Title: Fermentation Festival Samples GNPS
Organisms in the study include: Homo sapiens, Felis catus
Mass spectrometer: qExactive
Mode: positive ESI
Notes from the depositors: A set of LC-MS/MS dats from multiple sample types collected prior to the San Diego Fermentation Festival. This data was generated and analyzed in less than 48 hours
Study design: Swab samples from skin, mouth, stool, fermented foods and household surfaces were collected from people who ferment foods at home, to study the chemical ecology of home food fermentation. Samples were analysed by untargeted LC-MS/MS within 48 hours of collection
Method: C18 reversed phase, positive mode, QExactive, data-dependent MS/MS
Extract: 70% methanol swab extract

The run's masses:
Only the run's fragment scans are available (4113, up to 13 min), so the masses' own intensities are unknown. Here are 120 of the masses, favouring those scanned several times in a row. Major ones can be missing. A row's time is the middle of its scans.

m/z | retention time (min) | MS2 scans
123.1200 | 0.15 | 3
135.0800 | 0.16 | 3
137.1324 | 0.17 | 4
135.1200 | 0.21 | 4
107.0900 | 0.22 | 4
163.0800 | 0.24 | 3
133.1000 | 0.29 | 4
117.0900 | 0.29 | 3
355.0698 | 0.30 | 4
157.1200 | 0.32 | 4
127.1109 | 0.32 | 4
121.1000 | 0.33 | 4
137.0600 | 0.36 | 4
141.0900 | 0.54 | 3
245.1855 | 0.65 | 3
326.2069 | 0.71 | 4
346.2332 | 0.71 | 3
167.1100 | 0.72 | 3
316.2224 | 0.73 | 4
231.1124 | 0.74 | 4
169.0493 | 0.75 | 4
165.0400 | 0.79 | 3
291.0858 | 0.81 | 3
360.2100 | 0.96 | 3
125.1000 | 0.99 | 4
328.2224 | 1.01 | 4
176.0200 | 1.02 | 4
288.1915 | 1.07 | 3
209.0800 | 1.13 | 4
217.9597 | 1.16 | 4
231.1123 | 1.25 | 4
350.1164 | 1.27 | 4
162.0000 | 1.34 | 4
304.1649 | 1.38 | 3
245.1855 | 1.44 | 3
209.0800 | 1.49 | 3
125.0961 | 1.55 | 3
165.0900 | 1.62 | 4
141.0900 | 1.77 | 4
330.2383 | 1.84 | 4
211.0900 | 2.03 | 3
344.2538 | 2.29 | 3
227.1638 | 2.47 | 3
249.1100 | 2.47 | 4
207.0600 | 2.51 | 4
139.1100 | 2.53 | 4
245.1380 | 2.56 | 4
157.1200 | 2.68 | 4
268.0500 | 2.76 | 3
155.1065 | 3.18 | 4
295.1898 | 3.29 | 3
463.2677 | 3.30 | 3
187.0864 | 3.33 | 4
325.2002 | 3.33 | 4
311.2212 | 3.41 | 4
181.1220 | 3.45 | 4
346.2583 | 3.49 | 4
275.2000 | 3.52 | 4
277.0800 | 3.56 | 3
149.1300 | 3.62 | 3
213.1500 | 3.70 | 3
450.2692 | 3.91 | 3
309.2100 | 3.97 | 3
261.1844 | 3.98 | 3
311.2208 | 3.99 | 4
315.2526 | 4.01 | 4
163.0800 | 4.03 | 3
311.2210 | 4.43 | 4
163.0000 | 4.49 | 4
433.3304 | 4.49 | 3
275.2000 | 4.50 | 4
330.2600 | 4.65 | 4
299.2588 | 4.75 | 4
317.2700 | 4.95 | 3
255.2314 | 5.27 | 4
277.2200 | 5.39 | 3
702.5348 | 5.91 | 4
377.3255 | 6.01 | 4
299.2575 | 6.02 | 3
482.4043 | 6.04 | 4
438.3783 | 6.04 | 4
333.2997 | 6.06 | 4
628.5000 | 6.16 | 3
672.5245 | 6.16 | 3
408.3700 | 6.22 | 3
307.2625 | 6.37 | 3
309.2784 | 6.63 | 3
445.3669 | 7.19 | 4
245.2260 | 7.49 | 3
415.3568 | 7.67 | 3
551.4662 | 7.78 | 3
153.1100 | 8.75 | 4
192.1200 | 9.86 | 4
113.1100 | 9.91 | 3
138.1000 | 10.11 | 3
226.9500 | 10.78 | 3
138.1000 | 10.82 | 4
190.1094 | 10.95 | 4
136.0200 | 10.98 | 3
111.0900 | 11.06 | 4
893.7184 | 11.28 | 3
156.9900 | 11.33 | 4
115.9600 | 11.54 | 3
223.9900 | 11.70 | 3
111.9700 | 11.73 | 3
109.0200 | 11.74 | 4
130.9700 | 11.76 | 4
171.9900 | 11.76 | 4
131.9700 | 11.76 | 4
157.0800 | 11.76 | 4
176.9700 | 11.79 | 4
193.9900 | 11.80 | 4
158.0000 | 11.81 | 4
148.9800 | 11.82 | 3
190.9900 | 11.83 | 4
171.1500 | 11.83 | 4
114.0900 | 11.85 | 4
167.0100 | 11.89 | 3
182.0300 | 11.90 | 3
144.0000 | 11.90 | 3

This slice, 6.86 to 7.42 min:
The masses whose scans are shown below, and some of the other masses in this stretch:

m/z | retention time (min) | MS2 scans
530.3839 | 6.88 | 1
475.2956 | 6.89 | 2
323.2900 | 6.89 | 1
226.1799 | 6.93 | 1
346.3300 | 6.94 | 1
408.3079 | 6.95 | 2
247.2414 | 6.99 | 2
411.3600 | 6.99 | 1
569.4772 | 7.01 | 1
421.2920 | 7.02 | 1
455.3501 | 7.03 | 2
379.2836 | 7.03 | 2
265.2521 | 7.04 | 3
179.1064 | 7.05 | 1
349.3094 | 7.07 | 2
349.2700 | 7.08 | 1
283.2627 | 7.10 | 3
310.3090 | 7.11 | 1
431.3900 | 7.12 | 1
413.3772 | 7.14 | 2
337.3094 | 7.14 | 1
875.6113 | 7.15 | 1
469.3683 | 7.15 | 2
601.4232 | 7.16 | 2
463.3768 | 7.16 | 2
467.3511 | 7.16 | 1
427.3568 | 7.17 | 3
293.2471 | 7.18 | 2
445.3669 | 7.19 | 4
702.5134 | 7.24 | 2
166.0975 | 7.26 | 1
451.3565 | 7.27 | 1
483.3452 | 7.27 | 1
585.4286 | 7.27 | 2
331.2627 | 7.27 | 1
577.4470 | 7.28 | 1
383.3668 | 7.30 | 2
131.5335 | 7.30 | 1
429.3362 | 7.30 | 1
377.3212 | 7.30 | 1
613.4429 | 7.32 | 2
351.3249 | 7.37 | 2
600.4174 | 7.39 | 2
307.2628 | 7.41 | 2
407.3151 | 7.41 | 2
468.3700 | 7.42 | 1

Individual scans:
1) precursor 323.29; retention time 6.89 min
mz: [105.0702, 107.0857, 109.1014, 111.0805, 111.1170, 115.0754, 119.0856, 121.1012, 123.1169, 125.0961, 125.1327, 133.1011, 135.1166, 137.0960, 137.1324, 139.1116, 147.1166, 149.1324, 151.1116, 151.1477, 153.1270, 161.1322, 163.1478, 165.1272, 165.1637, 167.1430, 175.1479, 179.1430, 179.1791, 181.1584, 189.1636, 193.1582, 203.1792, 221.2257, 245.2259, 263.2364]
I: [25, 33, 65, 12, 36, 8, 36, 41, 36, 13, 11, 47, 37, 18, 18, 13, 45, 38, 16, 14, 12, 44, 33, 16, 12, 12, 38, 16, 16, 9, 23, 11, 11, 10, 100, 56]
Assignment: Low-mass fragments fit 123.1169 C9H15+, 119.0856 C9H11+, 115.0754 C6H11O2+, 111.1170 C8H15+, 111.0805 C7H11O+, 109.1014 C8H13+, 107.0857 C8H11+, 105.0702 C8H9+. No confident formula. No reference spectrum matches.

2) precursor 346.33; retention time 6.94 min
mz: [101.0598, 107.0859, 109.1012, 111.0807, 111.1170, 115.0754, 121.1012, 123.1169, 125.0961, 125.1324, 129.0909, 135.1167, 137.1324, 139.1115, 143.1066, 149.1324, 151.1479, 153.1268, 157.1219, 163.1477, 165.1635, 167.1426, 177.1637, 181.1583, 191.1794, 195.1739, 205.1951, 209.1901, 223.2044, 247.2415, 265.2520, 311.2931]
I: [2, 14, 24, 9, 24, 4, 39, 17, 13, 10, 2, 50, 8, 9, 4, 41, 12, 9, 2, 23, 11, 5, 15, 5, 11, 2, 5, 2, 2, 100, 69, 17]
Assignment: Low-mass fragments fit 139.1115 C9H15O+, 137.1324 C10H17+, 135.1167 C10H15+, 125.1324 C9H17+, 125.0961 C8H13O+, 123.1169 C9H15+, 111.1170 C8H15+, 111.0807 C7H11O+, 109.1012 C8H13+, 107.0859 C8H11+. No confident formula. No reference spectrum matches.

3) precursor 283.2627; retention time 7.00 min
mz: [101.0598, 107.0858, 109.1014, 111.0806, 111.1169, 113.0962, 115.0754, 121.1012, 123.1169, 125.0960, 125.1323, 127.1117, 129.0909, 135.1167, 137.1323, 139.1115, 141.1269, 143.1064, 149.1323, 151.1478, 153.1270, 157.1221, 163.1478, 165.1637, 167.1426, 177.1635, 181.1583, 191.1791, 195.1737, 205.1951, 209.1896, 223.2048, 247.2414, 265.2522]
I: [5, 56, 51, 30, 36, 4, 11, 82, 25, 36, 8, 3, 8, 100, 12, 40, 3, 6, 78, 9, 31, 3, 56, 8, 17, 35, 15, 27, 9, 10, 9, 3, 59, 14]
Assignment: Level 3: C18H34O2 | [M+H]+ | FA 18:1 or isomer. Class: fatty acid.
Assigned peaks:
- 265.2522 C18H33O+ loss of H2O
- 247.2414 C18H31+ loss of 2 H2O
- 223.2048 C15H27O+ loss of C3H8O
- 209.1896 C14H25O+ loss of C4H10O
- 205.1951 C15H25+
- 195.1737 C13H23O+ loss of C5H12O
- 181.1583 C12H21O+
- 167.1426 C11H19O+
- 165.1637 C12H21+
- 153.1270 C10H17O+
- 151.1478 C11H19+
- 149.1323 C11H17+
- 143.1064 C8H15O2+
- 139.1115 C9H15O+
- 137.1323 C10H17+
- 135.1167 C10H15+
- 129.0909 C7H13O2+
- 125.1323 C9H17+
- 125.0960 C8H13O+
- 123.1169 C9H15+
- 115.0754 C6H11O2+
- 111.1169 C8H15+
- 111.0806 C7H11O+
- 109.1014 C8H13+
- 107.0858 C8H11+

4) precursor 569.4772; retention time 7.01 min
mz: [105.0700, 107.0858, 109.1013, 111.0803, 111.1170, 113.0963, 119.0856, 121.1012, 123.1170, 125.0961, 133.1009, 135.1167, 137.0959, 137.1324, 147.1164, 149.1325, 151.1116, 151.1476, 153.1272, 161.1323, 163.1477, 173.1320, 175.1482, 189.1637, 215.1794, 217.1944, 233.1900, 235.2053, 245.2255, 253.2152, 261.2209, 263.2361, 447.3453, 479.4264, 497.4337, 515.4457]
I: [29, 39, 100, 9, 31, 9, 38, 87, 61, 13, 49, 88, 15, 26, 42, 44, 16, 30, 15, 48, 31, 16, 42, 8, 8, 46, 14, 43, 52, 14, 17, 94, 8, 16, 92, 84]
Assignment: Low-mass fragments fit 173.1320 C13H17+, 163.1477 C12H19+, 161.1323 C12H17+, 153.1272 C10H17O+, 151.1476 C11H19+, 151.1116 C10H15O+, 149.1325 C11H17+, 147.1164 C11H15+, 137.1324 C10H17+, 137.0959 C9H13O+, 135.1167 C10H15+, 133.1009 C10H13+, 125.0961 C8H13O+, 123.1170 C9H15+, 119.0856 C9H11+, 113.0963 C7H13O+, 111.1170 C8H15+, 111.0803 C7H11O+, 109.1013 C8H13+, 107.0858 C8H11+, 105.0700 C8H9+. No confident formula. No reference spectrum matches.

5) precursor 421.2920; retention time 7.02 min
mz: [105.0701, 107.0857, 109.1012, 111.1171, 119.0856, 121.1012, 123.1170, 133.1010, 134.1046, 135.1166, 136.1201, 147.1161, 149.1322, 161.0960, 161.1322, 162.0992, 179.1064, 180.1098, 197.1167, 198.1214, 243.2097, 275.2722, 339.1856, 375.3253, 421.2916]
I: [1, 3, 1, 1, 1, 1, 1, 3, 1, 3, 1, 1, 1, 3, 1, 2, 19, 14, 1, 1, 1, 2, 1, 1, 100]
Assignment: Low-mass fragments fit 147.1161 C11H15+, 135.1166 C10H15+, 133.1010 C10H13+, 123.1170 C9H15+, 109.1012 C8H13+, 107.0857 C8H11+. No confident formula. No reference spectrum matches.

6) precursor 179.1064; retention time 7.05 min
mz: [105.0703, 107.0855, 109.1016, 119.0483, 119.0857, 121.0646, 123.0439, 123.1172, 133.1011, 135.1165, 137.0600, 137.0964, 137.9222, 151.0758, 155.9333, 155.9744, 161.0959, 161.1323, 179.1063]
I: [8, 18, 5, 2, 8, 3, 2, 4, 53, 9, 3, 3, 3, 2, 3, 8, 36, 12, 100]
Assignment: Low-mass fragments fit 137.0964 C9H13O+, 137.0600 C8H9O2+, 135.1165 C10H15+, 133.1011 C10H13+, 123.1172 C9H15+, 121.0646 C8H9O+, 119.0857 C9H11+, 109.1016 C8H13+, 107.0855 C8H11+, 105.0703 C8H9+. No confident formula. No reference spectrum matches.

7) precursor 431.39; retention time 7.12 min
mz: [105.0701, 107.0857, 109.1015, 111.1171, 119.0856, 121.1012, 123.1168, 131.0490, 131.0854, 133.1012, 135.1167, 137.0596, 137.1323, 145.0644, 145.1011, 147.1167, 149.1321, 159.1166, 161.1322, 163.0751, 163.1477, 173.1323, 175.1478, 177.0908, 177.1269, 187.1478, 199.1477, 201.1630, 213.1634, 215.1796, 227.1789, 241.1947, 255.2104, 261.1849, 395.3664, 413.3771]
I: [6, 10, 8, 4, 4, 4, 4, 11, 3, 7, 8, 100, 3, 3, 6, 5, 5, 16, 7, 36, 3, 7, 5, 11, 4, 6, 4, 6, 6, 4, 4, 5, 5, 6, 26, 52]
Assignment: Low-mass fragments fit 173.1323 C13H17+, 161.1322 C12H17+, 159.1166 C12H15+, 147.1167 C11H15+, 145.1011 C11H13+, 135.1167 C10H15+, 133.1012 C10H13+, 109.1015 C8H13+, 107.0857 C8H11+, 105.0701 C8H9+. No confident formula. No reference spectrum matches.

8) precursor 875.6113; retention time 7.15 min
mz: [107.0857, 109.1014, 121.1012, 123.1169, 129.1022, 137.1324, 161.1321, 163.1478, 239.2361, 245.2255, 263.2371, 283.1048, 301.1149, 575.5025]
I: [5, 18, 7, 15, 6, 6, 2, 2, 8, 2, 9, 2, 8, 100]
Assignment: Low-mass fragments fit 137.1324 C10H17+, 129.1022 C6H13N2O+, 123.1169 C9H15+, 109.1014 C8H13+, 107.0857 C8H11+. No confident formula. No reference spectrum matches.

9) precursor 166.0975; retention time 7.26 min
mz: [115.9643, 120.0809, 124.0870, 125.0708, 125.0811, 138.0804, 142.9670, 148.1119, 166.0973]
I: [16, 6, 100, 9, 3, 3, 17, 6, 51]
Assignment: Low-mass fragments fit 125.0708 C6H9N2O+, 124.0870 C6H10N3+, 120.0809 C8H10N+. No confident formula. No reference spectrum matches.

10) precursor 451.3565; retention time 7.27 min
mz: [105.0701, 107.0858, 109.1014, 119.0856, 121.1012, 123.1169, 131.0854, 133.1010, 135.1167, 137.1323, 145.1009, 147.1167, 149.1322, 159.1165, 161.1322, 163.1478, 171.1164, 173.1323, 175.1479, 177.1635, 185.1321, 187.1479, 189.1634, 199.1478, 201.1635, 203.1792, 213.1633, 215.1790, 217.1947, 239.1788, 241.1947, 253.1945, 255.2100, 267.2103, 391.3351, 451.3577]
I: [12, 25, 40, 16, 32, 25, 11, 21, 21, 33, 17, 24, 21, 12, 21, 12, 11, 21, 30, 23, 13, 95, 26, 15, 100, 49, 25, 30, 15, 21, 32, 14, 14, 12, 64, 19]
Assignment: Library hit: methyl betulonate; C31H48O3; [M+H-H2O]+; C=C(C)C1CCC2(C(=O)OC)CCC3(C)C(CCC4C5(C)CCC(=O)C(C)(C)C5CCC43C)C12. (Lipids and lipid-like molecules > Prenol lipids).
Assigned peaks:
- 451.3577 C31H47O2+ precursor
- 391.3351 C29H43+ loss of C2H4O2
- 267.2103 C20H27+
- 255.2100 C19H27+
- 253.1945 C19H25+
- 241.1947 C18H25+
- 239.1788 C18H23+
- 217.1947 C16H25+
- 215.1790 C16H23+
- 213.1633 C16H21+
- 203.1792 C15H23+
- 201.1635 C15H21+
- 199.1478 C15H19+
- 189.1634 C14H21+
- 187.1479 C14H19+
- 185.1321 C14H17+
- 177.1635 C13H21+
- 175.1479 C13H19+
- 173.1323 C13H17+
- 171.1164 C13H15+
- 163.1478 C12H19+
- 161.1322 C12H17+
- 159.1165 C12H15+
- 149.1322 C11H17+
- 147.1167 C11H15+
- 145.1009 C11H13+
- 137.1323 C10H17+
- 135.1167 C10H15+
- 133.1010 C10H13+
- 123.1169 C9H15+
- 119.0856 C9H11+
- 109.1014 C8H13+
- 107.0858 C8H11+
- 105.0701 C8H9+

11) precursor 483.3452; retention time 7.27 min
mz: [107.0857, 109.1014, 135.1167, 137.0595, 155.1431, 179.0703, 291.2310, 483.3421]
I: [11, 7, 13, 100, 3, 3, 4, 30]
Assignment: Low-mass fragments fit 135.1167 C10H15+, 109.1014 C8H13+, 107.0857 C8H11+. No confident formula. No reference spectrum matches.

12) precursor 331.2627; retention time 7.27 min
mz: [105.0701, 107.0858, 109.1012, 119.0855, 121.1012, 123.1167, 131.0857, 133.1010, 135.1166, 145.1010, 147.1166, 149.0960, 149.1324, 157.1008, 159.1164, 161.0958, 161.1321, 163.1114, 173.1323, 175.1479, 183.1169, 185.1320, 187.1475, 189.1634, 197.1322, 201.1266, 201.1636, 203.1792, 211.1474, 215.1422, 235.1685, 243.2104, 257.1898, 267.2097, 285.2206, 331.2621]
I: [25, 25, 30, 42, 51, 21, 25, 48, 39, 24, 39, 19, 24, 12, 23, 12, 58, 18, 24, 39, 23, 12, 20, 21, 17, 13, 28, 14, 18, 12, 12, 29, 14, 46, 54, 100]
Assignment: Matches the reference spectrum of FA 20:5 ethyl ester: C22H34O2, ion [M+H]+. Belongs to fatty acid ester.
Assigned peaks:
- 331.2621 C22H35O2+ precursor
- 285.2206 C20H29O+ loss of C2H6O
- 267.2097 C20H27+
- 257.1898 C18H25O+ loss of C4H10O
- 243.2104 C18H27+ loss of C4H8O2
- 235.1685 C15H23O2+ loss of C7H12
- 215.1422 C15H19O+
- 201.1636 C15H21+
- 201.1266 C14H17O+
- 189.1634 C14H21+
- 187.1475 C14H19+
- 185.1320 C14H17+
- 175.1479 C13H19+
- 173.1323 C13H17+
- 163.1114 C11H15O+
- 161.1321 C12H17+
- 161.0958 C11H13O+
- 159.1164 C12H15+
- 149.1324 C11H17+
- 149.0960 C10H13O+
- 147.1166 C11H15+
- 145.1010 C11H13+
- 135.1166 C10H15+
- 133.1010 C10H13+
- 131.0857 C10H11+
- 123.1167 C9H15+
- 119.0855 C9H11+
- 109.1012 C8H13+
- 107.0858 C8H11+
- 105.0701 C8H9+

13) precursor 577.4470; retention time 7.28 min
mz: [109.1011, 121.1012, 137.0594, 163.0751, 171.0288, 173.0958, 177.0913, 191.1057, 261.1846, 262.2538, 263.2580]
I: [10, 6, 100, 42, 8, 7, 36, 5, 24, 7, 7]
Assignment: Low-mass fragments fit 171.0288 C7H7O5+, 109.1011 C8H13+. No confident formula. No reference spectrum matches.

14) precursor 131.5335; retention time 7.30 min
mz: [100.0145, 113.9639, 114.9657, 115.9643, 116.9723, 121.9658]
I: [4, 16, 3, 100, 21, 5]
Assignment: Likely inorganic or metal-containing ion. Confidence 0.80.

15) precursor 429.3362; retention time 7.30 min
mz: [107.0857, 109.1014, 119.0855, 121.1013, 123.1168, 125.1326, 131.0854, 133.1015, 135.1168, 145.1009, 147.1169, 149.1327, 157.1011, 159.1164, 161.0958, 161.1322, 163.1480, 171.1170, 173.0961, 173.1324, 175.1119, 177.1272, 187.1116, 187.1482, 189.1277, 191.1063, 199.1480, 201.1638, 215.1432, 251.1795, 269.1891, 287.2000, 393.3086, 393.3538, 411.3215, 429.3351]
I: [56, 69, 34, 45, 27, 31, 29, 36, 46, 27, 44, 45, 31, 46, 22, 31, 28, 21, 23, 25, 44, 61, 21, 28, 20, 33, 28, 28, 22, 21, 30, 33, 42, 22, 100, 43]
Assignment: Low-mass fragments fit 173.1324 C13H17+, 171.1170 C13H15+, 163.1480 C12H19+, 161.1322 C12H17+, 159.1164 C12H15+, 157.1011 C12H13+, 149.1327 C11H17+, 147.1169 C11H15+, 145.1009 C11H13+, 135.1168 C10H15+, 133.1015 C10H13+, 131.0854 C10H11+, 125.1326 C9H17+, 123.1168 C9H15+, 119.0855 C9H11+, 109.1014 C8H13+, 107.0857 C8H11+. No confident formula. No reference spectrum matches.

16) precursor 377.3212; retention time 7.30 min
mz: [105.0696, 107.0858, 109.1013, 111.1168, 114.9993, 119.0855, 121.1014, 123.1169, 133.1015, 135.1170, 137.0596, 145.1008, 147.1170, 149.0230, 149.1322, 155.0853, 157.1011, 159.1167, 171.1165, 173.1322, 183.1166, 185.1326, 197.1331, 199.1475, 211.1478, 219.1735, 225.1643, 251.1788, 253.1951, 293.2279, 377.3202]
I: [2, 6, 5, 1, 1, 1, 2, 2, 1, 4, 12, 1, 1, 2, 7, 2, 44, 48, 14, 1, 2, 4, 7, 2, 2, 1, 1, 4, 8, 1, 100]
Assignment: Low-mass fragments fit 171.1165 C13H15+, 159.1167 C12H15+, 157.1011 C12H13+, 149.1322 C11H17+, 135.1170 C10H15+, 109.1013 C8H13+, 107.0858 C8H11+. No confident formula. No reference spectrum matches.

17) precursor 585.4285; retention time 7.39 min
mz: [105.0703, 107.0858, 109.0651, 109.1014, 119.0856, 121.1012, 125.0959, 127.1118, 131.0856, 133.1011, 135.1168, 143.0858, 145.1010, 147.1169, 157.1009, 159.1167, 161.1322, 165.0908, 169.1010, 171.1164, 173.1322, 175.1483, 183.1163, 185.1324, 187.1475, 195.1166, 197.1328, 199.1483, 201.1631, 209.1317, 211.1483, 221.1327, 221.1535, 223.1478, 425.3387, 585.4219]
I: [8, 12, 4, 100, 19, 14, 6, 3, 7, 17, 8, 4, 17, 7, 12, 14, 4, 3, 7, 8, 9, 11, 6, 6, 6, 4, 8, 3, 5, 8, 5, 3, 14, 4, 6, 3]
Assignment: C40H56O3, [M+H]+: Antheraxanthin or an isomer (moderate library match). CC(C=CC=C(C)C=CC1=C(C)CC(O)CC1(C)C)=CC=CC=C(C)C=CC=C(C)C=CC12OC1(C)CC(O)CC2(C)C.
Assigned peaks:
- 223.1478 C17H19+
- 221.1535 C14H21O2+
- 221.1327 C17H17+
- 211.1483 C16H19+
- 209.1317 C16H17+
- 201.1631 C15H21+
- 199.1483 C15H19+
- 197.1328 C15H17+
- 195.1166 C15H15+
- 187.1475 C14H19+
- 185.1324 C14H17+
- 183.1163 C14H15+
- 175.1483 C13H19+
- 173.1322 C13H17+
- 171.1164 C13H15+
- 169.1010 C13H13+
- 165.0908 C10H13O2+
- 161.1322 C12H17+
- 159.1167 C12H15+
- 157.1009 C12H13+
- 147.1169 C11H15+
- 145.1010 C11H13+
- 143.0858 C11H11+
- 135.1168 C10H15+
- 133.1011 C10H13+
- 131.0856 C10H11+
- 119.0856 C9H11+
- 109.1014 C8H13+
- 107.0858 C8H11+
- 105.0703 C8H9+

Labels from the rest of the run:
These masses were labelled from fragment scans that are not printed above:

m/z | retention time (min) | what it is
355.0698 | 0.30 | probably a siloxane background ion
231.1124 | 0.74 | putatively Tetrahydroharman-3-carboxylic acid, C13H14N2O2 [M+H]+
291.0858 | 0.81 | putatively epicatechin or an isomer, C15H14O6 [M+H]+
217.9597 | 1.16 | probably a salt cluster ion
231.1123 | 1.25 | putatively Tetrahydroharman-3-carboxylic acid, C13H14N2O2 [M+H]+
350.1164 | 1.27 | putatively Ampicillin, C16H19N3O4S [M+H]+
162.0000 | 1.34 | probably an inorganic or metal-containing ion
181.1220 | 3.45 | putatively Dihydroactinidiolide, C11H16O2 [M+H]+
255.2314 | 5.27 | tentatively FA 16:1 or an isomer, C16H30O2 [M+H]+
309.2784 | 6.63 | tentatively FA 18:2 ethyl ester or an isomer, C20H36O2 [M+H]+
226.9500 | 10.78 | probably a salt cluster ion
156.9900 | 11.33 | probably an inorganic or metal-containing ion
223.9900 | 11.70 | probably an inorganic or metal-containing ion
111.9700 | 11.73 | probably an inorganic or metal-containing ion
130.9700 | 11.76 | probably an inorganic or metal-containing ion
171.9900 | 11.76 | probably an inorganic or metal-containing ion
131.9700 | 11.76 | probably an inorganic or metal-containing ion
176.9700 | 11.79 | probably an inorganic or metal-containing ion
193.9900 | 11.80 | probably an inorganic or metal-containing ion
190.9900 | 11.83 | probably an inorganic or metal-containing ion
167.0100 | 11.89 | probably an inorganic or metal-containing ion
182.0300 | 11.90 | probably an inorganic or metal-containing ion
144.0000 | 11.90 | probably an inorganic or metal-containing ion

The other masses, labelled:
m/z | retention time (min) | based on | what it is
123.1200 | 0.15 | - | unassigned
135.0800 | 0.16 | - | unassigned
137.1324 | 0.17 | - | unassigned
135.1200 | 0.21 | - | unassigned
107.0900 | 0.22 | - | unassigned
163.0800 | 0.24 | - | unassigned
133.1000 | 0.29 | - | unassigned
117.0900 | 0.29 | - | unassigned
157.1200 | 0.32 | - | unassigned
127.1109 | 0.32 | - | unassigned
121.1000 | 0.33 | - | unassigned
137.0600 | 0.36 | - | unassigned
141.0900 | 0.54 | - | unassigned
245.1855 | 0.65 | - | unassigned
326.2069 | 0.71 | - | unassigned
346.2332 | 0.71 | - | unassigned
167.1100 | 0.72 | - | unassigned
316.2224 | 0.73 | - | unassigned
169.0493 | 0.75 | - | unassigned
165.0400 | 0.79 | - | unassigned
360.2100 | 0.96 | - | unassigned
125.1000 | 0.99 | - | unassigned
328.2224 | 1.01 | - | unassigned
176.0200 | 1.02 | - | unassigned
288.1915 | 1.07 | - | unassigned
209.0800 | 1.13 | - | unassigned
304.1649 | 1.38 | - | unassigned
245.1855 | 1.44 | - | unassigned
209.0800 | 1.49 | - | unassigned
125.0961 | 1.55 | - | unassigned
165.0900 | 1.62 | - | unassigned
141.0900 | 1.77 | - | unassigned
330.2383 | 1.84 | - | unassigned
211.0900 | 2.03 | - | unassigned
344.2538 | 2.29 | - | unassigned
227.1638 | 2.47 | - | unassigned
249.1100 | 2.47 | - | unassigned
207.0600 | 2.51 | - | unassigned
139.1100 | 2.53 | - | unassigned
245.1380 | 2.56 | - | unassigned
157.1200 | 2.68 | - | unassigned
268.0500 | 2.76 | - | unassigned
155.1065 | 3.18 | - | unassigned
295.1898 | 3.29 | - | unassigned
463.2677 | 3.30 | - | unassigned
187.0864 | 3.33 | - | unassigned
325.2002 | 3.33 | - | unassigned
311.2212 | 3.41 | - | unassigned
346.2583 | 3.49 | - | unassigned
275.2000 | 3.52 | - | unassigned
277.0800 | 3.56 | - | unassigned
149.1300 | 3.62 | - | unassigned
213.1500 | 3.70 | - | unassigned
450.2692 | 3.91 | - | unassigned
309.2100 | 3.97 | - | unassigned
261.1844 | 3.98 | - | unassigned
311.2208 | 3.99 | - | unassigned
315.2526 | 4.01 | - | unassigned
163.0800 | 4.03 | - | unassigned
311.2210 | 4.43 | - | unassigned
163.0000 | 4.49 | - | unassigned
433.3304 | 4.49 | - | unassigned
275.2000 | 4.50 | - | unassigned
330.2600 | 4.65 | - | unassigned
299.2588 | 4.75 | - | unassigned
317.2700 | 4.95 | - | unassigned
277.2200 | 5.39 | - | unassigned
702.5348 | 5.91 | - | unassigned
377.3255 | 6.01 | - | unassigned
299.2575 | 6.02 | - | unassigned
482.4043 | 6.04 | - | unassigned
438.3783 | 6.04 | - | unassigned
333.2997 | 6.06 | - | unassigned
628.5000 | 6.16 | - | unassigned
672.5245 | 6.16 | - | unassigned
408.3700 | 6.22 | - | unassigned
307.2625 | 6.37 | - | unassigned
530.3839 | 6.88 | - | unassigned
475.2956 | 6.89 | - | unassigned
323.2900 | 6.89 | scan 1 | unassigned
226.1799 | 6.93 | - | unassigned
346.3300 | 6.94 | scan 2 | unassigned
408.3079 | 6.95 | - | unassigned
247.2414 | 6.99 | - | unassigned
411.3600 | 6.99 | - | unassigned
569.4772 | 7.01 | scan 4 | unassigned
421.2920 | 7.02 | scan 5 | unassigned
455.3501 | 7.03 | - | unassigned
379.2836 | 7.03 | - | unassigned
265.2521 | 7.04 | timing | probably [M+H-H2O]+ of the molecule that gives 283.2627 (tentatively FA 18:1 or an isomer)
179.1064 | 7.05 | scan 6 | unassigned
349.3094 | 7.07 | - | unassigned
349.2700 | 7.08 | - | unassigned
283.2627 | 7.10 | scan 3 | tentatively FA 18:1 or an isomer, C18H34O2 [M+H]+
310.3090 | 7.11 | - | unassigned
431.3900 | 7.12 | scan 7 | unassigned
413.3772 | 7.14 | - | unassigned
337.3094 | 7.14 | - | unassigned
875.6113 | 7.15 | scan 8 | unassigned
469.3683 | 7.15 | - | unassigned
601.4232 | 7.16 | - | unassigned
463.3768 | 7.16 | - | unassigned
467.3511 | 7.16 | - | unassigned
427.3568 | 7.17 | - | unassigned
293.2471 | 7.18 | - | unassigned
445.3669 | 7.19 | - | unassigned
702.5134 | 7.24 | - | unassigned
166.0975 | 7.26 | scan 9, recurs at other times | unassigned (perhaps background, or a peak's tail)
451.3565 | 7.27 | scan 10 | putatively methyl betulonate, C31H48O3 [M+H-H2O]+
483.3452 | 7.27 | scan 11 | unassigned
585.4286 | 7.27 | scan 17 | tentatively Antheraxanthin or an isomer, C40H56O3 [M+H]+
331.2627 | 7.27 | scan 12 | putatively FA 20:5 ethyl ester, C22H34O2 [M+H]+
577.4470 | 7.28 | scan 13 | unassigned
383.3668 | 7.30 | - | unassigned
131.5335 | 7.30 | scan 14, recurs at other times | probably an inorganic or metal-containing ion (perhaps background, or a peak's tail)
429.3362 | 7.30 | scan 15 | unassigned
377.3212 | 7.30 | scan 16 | unassigned
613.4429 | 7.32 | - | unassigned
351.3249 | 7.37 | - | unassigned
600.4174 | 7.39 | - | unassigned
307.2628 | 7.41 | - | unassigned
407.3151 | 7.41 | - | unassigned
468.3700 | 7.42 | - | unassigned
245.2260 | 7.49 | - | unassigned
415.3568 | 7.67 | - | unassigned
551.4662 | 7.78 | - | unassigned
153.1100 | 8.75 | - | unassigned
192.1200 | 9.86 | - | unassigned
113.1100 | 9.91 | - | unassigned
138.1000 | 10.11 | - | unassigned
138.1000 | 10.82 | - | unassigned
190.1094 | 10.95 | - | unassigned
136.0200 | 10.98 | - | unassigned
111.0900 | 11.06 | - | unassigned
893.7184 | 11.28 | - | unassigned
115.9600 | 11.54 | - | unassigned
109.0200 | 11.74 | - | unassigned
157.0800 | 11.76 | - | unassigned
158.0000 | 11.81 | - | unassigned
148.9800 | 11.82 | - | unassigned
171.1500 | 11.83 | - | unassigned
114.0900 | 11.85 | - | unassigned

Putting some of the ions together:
- At 7.10 min, 2 masses probably come from one molecule, tentatively FA 18:1 or an isomer (C18H34O2): 283.2627 [M+H]+ and 265.2521 [M+H-H2O]+.